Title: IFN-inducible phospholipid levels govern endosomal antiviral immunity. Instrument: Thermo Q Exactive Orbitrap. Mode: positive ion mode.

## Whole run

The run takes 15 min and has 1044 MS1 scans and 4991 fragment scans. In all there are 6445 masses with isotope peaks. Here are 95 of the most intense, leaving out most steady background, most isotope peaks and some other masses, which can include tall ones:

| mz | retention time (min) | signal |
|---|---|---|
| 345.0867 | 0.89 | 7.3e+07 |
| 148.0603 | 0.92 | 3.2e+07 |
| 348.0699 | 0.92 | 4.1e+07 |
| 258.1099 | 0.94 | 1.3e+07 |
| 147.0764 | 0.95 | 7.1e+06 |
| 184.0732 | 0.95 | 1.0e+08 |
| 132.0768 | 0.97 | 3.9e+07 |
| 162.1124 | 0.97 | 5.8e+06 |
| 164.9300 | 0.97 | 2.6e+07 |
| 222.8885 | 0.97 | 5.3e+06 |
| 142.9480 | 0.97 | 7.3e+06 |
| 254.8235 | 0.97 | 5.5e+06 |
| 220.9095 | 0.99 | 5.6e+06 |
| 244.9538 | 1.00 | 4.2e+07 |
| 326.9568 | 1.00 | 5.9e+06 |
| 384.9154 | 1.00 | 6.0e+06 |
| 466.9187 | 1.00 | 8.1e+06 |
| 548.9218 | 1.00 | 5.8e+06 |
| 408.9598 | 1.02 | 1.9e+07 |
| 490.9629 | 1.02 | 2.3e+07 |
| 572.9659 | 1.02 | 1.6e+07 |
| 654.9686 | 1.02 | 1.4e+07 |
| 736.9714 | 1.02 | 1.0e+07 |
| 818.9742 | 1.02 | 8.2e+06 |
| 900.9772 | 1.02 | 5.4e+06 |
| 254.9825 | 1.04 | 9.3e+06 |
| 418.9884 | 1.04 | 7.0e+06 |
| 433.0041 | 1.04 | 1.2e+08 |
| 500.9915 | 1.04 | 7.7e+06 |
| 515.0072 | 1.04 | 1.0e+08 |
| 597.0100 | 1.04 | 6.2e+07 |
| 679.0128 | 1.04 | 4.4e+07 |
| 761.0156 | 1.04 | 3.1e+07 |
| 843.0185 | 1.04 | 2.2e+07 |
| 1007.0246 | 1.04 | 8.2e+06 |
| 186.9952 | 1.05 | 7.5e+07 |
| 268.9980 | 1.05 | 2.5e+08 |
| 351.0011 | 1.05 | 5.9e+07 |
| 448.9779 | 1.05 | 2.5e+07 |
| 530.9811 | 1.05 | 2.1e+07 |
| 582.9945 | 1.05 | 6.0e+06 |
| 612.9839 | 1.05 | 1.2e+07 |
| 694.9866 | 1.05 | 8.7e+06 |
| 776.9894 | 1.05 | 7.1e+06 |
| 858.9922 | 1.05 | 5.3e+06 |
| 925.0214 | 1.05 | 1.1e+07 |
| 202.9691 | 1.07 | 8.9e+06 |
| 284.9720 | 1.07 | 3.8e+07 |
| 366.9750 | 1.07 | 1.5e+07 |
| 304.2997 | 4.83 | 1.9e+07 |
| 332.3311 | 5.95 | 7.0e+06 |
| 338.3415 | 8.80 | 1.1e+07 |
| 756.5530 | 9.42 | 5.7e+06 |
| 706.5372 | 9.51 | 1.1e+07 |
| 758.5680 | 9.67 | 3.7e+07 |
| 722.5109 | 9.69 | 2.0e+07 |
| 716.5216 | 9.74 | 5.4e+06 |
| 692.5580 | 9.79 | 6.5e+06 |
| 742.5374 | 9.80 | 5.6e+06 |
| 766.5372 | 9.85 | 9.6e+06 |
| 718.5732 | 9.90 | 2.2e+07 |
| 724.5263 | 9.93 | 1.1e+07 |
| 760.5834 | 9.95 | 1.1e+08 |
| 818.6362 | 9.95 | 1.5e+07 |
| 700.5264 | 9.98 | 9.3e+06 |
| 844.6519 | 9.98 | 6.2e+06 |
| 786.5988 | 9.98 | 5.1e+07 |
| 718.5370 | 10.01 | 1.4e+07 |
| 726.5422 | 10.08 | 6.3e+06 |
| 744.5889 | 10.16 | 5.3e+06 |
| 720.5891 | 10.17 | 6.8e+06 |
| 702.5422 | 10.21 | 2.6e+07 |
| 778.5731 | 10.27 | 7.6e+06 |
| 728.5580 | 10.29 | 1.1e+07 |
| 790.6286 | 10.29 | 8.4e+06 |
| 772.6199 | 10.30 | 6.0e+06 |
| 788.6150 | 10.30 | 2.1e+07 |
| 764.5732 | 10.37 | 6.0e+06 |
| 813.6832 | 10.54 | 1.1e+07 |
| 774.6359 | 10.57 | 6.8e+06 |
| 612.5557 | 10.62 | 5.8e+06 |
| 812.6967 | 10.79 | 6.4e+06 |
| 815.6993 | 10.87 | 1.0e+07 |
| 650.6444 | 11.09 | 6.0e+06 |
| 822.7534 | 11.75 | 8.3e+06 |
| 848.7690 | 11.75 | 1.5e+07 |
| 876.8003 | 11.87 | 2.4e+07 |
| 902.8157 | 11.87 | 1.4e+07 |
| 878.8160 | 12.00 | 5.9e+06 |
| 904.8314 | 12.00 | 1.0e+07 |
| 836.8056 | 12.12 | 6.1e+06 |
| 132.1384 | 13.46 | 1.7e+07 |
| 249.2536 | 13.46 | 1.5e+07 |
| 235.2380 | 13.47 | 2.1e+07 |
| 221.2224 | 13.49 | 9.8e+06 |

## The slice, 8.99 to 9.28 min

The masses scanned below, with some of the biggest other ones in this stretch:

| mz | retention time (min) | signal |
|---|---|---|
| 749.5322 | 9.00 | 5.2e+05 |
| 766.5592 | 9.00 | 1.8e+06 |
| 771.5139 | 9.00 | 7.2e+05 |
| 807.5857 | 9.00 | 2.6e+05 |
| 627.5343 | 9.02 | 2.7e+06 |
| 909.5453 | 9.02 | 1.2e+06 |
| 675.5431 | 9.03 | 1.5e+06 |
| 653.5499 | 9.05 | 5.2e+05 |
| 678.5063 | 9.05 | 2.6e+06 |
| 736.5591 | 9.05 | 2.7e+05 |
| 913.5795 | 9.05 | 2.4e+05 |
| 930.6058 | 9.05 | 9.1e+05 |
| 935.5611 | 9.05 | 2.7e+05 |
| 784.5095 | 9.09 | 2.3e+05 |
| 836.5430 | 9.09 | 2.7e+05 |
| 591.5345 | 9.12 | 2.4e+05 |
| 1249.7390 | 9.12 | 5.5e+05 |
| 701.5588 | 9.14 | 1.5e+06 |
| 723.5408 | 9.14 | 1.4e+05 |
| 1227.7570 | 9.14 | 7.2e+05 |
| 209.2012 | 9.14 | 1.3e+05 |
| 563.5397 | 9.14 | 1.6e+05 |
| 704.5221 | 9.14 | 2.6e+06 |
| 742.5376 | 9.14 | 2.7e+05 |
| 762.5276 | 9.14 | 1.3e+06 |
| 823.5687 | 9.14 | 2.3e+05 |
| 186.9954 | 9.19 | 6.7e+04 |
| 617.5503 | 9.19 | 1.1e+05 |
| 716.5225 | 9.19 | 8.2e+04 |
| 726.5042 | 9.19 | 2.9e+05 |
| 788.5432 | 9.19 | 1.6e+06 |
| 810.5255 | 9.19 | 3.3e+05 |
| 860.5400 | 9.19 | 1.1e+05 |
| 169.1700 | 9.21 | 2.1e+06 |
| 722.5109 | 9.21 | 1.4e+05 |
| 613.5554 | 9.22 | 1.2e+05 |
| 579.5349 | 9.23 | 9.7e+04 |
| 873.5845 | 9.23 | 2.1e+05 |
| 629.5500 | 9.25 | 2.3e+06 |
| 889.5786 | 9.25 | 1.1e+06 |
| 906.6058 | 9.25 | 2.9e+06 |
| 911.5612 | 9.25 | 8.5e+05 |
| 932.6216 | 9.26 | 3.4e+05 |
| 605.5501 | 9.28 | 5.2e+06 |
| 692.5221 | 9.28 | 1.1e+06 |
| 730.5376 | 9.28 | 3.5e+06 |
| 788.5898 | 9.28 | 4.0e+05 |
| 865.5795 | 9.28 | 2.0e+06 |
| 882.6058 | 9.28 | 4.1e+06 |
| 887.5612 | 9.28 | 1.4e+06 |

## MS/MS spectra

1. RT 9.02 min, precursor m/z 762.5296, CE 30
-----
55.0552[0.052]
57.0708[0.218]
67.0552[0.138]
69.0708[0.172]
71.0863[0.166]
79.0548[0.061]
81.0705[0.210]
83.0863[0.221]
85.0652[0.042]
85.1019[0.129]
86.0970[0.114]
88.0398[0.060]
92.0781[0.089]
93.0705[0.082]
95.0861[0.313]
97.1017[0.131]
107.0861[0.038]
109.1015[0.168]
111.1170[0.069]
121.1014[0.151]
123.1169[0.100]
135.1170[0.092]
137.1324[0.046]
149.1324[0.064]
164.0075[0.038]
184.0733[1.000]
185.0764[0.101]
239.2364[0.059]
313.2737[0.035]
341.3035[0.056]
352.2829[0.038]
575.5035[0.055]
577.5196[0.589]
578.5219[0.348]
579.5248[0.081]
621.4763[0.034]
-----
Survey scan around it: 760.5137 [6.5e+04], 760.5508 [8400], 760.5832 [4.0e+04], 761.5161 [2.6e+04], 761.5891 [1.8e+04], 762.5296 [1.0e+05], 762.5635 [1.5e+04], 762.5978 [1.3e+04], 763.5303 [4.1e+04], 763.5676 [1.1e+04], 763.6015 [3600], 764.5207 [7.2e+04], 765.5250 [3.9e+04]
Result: PS 34:1, C40H76NO10P, [M+H]+; phosphatidylserine by its class-specific fragments.
Annotated peaks:
- m/z 55.0552 C4H7+
- m/z 57.0708 C4H9+
- m/z 67.0552 C5H7+
- m/z 69.0708 C5H9+
- m/z 71.0863 C5H11+
- m/z 79.0548 C6H7+
- m/z 81.0705 C6H9+
- m/z 83.0863 C6H11+
- m/z 85.0652 C5H9O+
- m/z 85.1019 C6H13+
- m/z 88.0398 C3H6NO2+
- m/z 93.0705 C7H9+
- m/z 95.0861 C7H11+
- m/z 97.1017 C7H13+
- m/z 109.1015 C8H13+
- m/z 111.1170 C8H15+
- m/z 121.1014 C9H13+
- m/z 123.1169 C9H15+
- m/z 135.1170 C10H15+
- m/z 137.1324 C10H17+
- m/z 149.1324 C11H17+
- m/z 577.5196 C37H69O4+

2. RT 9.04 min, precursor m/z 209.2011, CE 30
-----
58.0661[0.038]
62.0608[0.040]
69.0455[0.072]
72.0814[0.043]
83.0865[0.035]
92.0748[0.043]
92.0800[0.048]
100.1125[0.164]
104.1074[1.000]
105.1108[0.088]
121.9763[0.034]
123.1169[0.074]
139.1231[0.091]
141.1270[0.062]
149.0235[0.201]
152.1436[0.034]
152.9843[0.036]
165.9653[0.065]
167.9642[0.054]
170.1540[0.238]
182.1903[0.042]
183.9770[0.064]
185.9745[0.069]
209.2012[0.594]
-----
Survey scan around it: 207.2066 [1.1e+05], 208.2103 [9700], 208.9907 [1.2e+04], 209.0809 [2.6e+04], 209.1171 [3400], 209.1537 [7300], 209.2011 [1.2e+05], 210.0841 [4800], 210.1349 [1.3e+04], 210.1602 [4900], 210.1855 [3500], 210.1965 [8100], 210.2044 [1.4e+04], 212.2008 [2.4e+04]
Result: Tentative composition C13H25N2+. The call may need more than this one scan. Much of the strong signal is not assigned to this ion.

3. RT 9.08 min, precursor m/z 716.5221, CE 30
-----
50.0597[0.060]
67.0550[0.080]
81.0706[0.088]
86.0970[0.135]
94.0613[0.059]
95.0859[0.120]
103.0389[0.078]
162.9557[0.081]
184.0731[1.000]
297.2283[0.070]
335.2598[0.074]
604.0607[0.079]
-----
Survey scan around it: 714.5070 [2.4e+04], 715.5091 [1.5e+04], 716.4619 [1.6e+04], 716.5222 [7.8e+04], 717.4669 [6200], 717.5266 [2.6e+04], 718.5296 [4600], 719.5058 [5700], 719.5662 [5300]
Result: The ion is C39H75NO8P+. Class: Glycerophospholipids. This scan alone may not settle the call.
Annotated peaks:
- m/z 67.0550 C5H7+
- m/z 81.0706 C6H9+
- m/z 86.0970 C5H12N+
- m/z 95.0859 C7H11+
- m/z 103.0389 C4H7O3+
- m/z 184.0731 C5H15NO4P+
- m/z 335.2598 C21H35O3+

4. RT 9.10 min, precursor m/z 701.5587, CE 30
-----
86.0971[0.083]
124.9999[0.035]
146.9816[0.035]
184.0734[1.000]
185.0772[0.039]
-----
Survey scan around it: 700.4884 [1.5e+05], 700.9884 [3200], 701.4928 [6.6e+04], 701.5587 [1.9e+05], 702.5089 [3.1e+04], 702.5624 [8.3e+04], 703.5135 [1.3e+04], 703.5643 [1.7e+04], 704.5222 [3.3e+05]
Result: Lipid SM 34:2;O2 (C39H77N2O6P, [M+H]+); chains and positions are not fixed.
Annotated peaks:
- m/z 86.0971 C5H12N+
- m/z 184.0734 C5H15NO4P+

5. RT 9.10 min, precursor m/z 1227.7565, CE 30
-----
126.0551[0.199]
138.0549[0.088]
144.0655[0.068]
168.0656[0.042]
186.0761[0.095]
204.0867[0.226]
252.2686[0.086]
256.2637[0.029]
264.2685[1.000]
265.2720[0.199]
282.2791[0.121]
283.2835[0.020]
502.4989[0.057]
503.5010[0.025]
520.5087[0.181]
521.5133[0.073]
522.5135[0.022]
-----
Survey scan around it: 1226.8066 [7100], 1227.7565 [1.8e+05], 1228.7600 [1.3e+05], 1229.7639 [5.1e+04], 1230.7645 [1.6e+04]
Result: The ion is C60H111N2O23+.

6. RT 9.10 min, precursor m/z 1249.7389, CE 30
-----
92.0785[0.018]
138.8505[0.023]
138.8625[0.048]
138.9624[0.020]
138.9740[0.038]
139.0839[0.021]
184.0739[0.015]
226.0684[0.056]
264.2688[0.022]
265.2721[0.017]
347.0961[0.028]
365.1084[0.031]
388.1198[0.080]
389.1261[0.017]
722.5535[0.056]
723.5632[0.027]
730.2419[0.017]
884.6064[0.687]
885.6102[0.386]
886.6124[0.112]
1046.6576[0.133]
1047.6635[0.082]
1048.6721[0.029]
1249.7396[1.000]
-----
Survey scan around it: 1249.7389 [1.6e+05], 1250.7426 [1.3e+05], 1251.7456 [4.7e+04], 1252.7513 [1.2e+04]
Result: The ion is C60H110N2NaO23+.

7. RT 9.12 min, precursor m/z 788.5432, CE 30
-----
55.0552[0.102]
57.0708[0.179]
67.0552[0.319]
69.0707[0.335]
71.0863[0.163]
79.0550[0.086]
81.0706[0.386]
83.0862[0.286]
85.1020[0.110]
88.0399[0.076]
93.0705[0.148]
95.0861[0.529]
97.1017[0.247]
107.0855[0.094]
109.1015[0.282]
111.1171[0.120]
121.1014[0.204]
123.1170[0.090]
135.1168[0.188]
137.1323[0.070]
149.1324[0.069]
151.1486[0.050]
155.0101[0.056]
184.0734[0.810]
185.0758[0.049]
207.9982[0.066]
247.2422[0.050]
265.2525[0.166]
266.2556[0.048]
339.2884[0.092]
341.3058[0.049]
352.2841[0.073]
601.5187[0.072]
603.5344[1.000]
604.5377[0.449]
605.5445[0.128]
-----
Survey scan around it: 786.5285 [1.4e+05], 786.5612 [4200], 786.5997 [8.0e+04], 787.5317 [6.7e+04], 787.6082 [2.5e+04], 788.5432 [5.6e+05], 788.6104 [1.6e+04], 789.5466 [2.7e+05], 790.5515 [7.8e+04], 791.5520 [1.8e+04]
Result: Level 3: PS 36:2 | C42H78NO10P | [M+H]+.
Annotated peaks:
- m/z 55.0552 C4H7+
- m/z 57.0708 C4H9+
- m/z 67.0552 C5H7+
- m/z 69.0707 C5H9+
- m/z 71.0863 C5H11+
- m/z 79.0550 C6H7+
- m/z 81.0706 C6H9+
- m/z 83.0862 C6H11+
- m/z 85.1020 C6H13+
- m/z 88.0399 C3H6NO2+
- m/z 93.0705 C7H9+
- m/z 95.0861 C7H11+
- m/z 97.1017 C7H13+
- m/z 107.0855 C8H11+
- m/z 109.1015 C8H13+
- m/z 111.1171 C8H15+
- m/z 121.1014 C9H13+
- m/z 123.1170 C9H15+
- m/z 135.1168 C10H15+
- m/z 137.1323 C10H17+
- m/z 149.1324 C11H17+
- m/z 151.1486 C11H19+
- m/z 155.0101 C3H8O5P+
- m/z 247.2422 C18H31+
- m/z 341.3058 C21H41O3+

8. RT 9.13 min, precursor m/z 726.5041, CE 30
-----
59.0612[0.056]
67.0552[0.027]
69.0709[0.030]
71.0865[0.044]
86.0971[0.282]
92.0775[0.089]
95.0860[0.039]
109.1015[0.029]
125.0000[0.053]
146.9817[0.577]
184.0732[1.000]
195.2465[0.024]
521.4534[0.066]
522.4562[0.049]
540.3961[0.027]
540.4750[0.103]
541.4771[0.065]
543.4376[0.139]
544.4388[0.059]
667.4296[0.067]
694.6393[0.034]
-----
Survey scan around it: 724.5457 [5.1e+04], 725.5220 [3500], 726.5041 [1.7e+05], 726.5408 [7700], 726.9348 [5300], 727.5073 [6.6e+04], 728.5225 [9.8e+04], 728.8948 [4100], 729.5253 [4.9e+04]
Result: Tentative composition C38H74NNaO8P+. Class: Glycerophospholipids. This scan alone may not settle the call.
Annotated peaks:
- m/z 71.0865 C5H11+
- m/z 86.0971 C5H12N+
- m/z 146.9817 C2H5NaO4P+
- m/z 541.4771 C33H66O3P+

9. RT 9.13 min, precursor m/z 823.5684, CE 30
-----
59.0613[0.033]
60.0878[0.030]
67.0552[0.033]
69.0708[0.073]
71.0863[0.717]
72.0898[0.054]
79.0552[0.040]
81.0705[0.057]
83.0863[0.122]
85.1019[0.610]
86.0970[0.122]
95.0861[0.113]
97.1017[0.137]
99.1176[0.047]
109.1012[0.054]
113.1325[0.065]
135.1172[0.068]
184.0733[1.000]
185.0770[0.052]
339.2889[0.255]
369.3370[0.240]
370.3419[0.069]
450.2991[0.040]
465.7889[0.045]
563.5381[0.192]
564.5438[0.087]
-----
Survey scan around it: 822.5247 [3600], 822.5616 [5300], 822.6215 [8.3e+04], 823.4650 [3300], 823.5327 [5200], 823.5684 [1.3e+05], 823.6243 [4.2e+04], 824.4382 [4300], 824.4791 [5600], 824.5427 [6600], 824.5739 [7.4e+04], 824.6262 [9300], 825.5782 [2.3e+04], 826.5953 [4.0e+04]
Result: Small ions: 135.1172 C10H15+, 113.1325 C8H17+, 109.1012 C8H13+, 97.1017 C7H13+, 95.0861 C7H11+, 86.0970 C5H12N+, 85.1019 C6H13+, 83.0863 C6H11+, 81.0705 C6H9+, 71.0863 C5H11+. No confident formula. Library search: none.

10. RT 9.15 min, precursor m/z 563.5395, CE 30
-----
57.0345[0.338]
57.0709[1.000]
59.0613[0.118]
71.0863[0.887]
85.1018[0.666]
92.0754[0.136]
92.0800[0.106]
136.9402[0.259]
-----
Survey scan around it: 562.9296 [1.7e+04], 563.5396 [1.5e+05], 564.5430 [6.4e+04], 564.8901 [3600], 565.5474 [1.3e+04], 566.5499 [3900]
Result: Small ions: 85.1018 C6H13+, 71.0863 C5H11+. No confident formula. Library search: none.

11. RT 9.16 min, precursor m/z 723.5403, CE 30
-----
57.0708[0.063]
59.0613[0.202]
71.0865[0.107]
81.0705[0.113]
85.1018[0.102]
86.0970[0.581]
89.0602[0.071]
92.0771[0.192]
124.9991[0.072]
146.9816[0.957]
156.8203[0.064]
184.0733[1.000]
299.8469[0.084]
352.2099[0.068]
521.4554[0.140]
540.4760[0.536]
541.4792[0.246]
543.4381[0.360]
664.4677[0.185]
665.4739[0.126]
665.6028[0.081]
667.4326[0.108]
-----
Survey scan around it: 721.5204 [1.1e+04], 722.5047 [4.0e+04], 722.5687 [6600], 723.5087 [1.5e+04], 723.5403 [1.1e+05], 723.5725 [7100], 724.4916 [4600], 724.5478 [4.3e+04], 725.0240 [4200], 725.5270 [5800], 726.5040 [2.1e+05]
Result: Comes out with scan 4, and together they fit one molecule, C39H77N2O6P, as [M+H]+ there and [M+Na]+ here. So this ion is probably C39H77N2NaO6P+.
Annotated peaks:
- m/z 57.0708 C4H9+
- m/z 59.0613 C2H7N2+
- m/z 71.0865 C5H11+
- m/z 81.0705 C6H9+
- m/z 85.1018 C6H13+
- m/z 86.0970 C5H12N+
- m/z 124.9991 C4HN2O3+
- m/z 540.4760 C34H63NNaO2+

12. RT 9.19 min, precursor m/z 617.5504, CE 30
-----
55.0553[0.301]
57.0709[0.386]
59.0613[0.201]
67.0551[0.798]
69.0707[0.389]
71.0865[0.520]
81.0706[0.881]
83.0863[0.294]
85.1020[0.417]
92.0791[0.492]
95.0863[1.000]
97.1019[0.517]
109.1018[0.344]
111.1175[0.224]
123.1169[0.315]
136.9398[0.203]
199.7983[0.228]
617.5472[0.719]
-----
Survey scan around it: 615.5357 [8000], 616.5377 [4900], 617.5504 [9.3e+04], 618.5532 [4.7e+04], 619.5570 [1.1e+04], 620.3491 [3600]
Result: Small ions: 123.1169 C9H15+, 111.1175 C8H15+, 109.1018 C8H13+, 97.1019 C7H13+, 95.0863 C7H11+, 85.1020 C6H13+, 83.0863 C6H11+, 81.0706 C6H9+, 69.0707 C5H9+. No confident formula. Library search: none.

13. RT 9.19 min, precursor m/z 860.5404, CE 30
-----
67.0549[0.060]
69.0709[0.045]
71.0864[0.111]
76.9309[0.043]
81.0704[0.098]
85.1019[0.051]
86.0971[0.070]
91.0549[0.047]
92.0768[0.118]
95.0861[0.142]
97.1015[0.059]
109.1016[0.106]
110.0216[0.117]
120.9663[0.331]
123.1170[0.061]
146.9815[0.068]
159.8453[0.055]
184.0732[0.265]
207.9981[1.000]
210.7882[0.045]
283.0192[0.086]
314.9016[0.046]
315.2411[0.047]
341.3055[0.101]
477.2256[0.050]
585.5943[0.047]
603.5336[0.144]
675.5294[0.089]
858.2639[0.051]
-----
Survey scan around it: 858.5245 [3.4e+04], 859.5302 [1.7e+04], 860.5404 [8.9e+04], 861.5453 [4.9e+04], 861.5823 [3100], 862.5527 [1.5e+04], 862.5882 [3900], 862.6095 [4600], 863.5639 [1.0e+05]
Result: Tentatively the lipid PS 40:5 (C46H80NO10P, [M+Na]+).
Annotated peaks:
- m/z 67.0549 C5H7+
- m/z 69.0709 C5H9+
- m/z 71.0864 C5H11+
- m/z 81.0704 C6H9+
- m/z 85.1019 C6H13+
- m/z 86.0971 C5H12N+
- m/z 91.0549 C7H7+
- m/z 95.0861 C7H11+
- m/z 97.1015 C7H13+
- m/z 109.1016 C8H13+
- m/z 110.0216 C3H5NNaO2+
- m/z 123.1170 C9H15+
- m/z 146.9815 C2H5NaO4P+
- m/z 207.9981 C3H8NNaO6P+
- m/z 341.3055 C21H41O3+
- m/z 603.5336 C37H72NaO4+

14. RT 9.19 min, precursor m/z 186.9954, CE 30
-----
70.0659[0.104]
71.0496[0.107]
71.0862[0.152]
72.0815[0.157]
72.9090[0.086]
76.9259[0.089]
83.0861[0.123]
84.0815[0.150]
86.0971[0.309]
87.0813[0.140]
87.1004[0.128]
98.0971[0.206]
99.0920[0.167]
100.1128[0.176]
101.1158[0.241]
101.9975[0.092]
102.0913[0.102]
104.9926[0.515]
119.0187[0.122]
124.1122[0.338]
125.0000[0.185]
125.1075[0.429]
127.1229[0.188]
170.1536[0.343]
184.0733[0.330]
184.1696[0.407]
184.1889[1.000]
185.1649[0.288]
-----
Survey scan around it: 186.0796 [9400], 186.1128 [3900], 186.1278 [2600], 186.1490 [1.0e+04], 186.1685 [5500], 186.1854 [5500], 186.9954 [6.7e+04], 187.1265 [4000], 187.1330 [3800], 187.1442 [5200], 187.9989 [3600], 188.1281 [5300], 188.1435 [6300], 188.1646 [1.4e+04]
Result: No confident formula. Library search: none.

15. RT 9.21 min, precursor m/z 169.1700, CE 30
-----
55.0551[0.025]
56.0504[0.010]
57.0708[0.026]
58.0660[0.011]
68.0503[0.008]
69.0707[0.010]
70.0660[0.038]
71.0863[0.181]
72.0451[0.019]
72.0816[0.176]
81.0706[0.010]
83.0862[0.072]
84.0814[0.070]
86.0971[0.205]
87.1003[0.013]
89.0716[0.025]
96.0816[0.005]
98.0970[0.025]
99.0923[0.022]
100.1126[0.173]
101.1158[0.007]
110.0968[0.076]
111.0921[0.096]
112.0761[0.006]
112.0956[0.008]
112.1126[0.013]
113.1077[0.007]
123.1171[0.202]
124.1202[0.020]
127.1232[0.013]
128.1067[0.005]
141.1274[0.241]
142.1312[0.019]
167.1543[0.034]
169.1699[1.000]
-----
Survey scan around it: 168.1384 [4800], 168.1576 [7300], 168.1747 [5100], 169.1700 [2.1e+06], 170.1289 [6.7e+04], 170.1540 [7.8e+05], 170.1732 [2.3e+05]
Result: Tentative composition C10H21N2+.
Annotated peaks:
- m/z 55.0551 C4H7+
- m/z 56.0504 C3H6N+
- m/z 57.0708 C4H9+
- m/z 58.0660 C3H8N+
- m/z 69.0707 C5H9+
- m/z 70.0660 C4H8N+ loss of C6H13N
- m/z 71.0863 C5H11+ loss of C5H10N2
- m/z 72.0816 C4H10N+ loss of C6H11N
- m/z 81.0706 C6H9+ loss of C4H12N2
- m/z 83.0862 C6H11+ loss of C4H10N2
- m/z 84.0814 C5H10N+ loss of C5H11N
- m/z 86.0971 C5H12N+ loss of C5H9N
- m/z 98.0970 C6H12N+ loss of C4H9N
- m/z 99.0923 C5H11N2+ loss of C5H10
- m/z 100.1126 C6H14N+ loss of C4H7N
- m/z 110.0968 C7H12N+ loss of C3H9N
- m/z 111.0921 C6H11N2+ loss of C4H10
- m/z 112.1126 C7H14N+ loss of C3H7N
- m/z 123.1171 C9H15+ loss of CH6N2
- m/z 127.1232 C7H15N2+ loss of C3H6
- m/z 169.1699 C10H21N2+ (precursor)

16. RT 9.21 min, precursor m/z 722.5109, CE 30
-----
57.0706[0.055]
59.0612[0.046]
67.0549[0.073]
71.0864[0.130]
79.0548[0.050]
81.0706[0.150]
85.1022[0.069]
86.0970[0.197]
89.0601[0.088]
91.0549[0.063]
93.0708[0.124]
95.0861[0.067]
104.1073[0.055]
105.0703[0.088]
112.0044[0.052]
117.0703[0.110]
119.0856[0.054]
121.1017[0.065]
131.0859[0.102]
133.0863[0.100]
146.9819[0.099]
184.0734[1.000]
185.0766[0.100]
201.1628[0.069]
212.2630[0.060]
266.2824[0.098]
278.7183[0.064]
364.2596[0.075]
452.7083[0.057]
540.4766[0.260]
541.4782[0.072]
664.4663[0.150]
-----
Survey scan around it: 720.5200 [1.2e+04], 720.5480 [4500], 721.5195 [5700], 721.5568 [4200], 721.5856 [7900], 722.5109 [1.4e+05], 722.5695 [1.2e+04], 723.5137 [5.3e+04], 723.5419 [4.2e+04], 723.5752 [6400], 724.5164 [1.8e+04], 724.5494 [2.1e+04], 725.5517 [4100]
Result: Tentative composition C41H73NO7P+.
Annotated peaks:
- m/z 57.0706 C4H9+
- m/z 67.0549 C5H7+
- m/z 71.0864 C5H11+
- m/z 79.0548 C6H7+
- m/z 81.0706 C6H9+
- m/z 85.1022 C6H13+
- m/z 86.0970 C5H12N+
- m/z 91.0549 C7H7+
- m/z 93.0708 C7H9+
- m/z 95.0861 C7H11+
- m/z 104.1073 C5H14NO+
- m/z 105.0703 C8H9+
- m/z 117.0703 C9H9+
- m/z 119.0856 C9H11+
- m/z 121.1017 C9H13+
- m/z 131.0859 C10H11+
- m/z 184.0734 C5H15NO4P+

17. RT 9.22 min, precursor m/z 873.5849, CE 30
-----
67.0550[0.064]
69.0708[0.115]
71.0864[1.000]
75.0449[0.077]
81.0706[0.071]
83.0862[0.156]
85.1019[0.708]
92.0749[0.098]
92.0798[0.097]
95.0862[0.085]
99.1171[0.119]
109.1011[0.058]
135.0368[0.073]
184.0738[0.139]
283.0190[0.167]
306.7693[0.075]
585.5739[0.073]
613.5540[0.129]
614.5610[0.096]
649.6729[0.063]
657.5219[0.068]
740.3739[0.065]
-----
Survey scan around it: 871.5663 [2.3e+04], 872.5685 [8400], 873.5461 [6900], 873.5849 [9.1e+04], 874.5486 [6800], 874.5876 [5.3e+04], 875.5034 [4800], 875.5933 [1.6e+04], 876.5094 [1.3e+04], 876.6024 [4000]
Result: Small ions: 109.1011 C8H13+, 99.1171 C7H15+, 95.0862 C7H11+, 85.1019 C6H13+, 83.0862 C6H11+, 81.0706 C6H9+, 75.0449 C3H7O2+, 67.0550 C5H7+. No confident formula. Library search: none.

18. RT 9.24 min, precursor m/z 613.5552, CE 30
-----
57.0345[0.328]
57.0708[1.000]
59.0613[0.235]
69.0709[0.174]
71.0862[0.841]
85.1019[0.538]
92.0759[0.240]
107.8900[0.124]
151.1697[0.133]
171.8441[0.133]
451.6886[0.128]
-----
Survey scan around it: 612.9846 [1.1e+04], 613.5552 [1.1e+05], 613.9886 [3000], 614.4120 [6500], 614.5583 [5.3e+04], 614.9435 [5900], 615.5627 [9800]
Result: Small ions: 85.1019 C6H13+, 71.0862 C5H11+. No confident formula. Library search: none.

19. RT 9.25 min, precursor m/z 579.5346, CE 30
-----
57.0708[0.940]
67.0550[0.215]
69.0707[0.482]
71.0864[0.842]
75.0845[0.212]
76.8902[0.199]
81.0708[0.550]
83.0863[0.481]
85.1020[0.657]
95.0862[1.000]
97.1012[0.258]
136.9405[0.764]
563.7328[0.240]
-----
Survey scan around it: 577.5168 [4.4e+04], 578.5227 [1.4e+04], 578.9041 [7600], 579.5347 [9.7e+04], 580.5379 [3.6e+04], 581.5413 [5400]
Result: Likely formula C37H72O5 ([M+H-H2O]+, ion C37H71O4+). Class: Glycerolipids.
Annotated peaks:
- m/z 57.0708 C4H9+
- m/z 67.0550 C5H7+
- m/z 69.0707 C5H9+
- m/z 71.0864 C5H11+
- m/z 81.0708 C6H9+
- m/z 83.0863 C6H11+
- m/z 85.1020 C6H13+
- m/z 95.0862 C7H11+
- m/z 97.1012 C7H13+

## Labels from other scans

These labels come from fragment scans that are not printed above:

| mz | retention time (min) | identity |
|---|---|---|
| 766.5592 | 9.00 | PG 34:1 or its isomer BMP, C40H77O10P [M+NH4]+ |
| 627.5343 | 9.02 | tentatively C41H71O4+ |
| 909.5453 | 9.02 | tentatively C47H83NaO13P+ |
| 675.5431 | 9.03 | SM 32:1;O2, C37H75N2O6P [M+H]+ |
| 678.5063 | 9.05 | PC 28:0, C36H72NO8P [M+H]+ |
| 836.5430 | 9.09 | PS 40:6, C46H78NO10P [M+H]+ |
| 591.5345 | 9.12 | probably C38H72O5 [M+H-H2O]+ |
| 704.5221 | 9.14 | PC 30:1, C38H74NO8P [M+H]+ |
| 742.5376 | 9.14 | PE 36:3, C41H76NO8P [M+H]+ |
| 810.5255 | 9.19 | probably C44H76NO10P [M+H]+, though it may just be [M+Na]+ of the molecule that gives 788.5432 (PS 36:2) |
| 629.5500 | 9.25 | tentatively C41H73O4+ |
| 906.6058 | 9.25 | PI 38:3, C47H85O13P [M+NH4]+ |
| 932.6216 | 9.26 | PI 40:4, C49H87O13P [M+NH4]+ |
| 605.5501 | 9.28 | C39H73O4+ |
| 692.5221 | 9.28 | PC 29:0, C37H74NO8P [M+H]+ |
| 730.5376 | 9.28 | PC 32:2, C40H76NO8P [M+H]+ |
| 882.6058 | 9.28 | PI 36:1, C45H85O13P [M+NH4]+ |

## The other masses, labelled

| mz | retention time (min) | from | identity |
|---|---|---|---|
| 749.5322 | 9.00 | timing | probably [M+H]+ of the molecule that gives 766.5592 (PG 34:1 or its isomer BMP) |
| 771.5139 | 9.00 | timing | probably [M+Na]+ of the molecule that gives 766.5592 (PG 34:1 or its isomer BMP) |
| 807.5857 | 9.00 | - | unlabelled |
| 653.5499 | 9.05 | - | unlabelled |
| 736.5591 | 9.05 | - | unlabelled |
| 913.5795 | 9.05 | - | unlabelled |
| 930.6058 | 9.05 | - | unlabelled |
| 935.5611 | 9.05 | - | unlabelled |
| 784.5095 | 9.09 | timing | probably [M+Na]+ of the molecule that gives 762.5276 (PS 34:1) |
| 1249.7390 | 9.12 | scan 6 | probably C60H110N2NaO23+ |
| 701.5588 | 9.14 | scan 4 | SM 34:2;O2, C39H77N2O6P [M+H]+ |
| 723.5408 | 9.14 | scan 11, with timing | probably [M+Na]+ of the molecule that gives 701.5588 (SM 34:2;O2) |
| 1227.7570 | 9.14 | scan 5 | probably C60H111N2O23+ |
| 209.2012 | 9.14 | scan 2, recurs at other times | tentatively C13H25N2+ (the spectrum may be mixed) (perhaps background, or a peak's tail) |
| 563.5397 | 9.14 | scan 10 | unlabelled |
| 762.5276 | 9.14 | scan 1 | PS 34:1, C40H76NO10P [M+H]+ |
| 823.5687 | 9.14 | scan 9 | unlabelled |
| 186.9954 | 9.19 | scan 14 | unlabelled |
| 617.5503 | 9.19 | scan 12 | unlabelled |
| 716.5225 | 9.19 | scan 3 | probably C39H75NO8P+ |
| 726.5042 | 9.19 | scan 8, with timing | probably [M+Na]+ of the molecule that gives 704.5221 (PC 30:1) |
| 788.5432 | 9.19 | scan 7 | PS 36:2, C42H78NO10P [M+H]+ |
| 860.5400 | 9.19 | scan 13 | tentatively PS 40:5, C46H80NO10P [M+Na]+ |
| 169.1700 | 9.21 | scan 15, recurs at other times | tentatively C10H21N2+ (perhaps background, or a peak's tail) |
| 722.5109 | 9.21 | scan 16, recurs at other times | tentatively C41H73NO7P+ (perhaps background, or a peak's tail) |
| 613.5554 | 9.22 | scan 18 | unlabelled |
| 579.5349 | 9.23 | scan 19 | probably C37H72O5 [M+H-H2O]+ |
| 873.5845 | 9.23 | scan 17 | unlabelled |
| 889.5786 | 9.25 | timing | probably [M+H]+ of the molecule that gives 906.6058 (PI 38:3) |
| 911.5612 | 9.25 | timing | probably [M+Na]+ of the molecule that gives 906.6058 (PI 38:3) |
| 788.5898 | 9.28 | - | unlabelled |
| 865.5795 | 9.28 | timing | probably [M+H]+ of the molecule that gives 882.6058 (PI 36:1) |
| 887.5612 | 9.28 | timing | probably [M+Na]+ of the molecule that gives 882.6058 (PI 36:1) |

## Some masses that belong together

- At 9.00 min, 3 masses probably come from one molecule, PG 34:1 or its isomer BMP (C40H77O10P): 766.5592 [M+NH4]+, 749.5322 [M+H]+ and 771.5139 [M+Na]+.
- At 9.14 min, 2 masses probably come from one molecule, SM 34:2;O2 (C39H77N2O6P): 701.5588 [M+H]+ and 723.5408 [M+Na]+.
- At 9.14 min, 2 masses probably come from one molecule, PS 34:1 (C40H76NO10P): 762.5276 [M+H]+ and 784.5095 [M+Na]+.
- At 9.14 min, 2 masses probably come from one molecule, PC 30:1 (C38H74NO8P): 704.5221 [M+H]+ and 726.5042 [M+Na]+.
- At 9.25 min, 3 masses probably come from one molecule, PI 38:3 (C47H85O13P): 906.6058 [M+NH4]+, 889.5786 [M+H]+ and 911.5612 [M+Na]+.
- At 9.28 min, 3 masses probably come from one molecule, PI 36:1 (C45H85O13P): 882.6058 [M+NH4]+, 865.5795 [M+H]+ and 887.5612 [M+Na]+.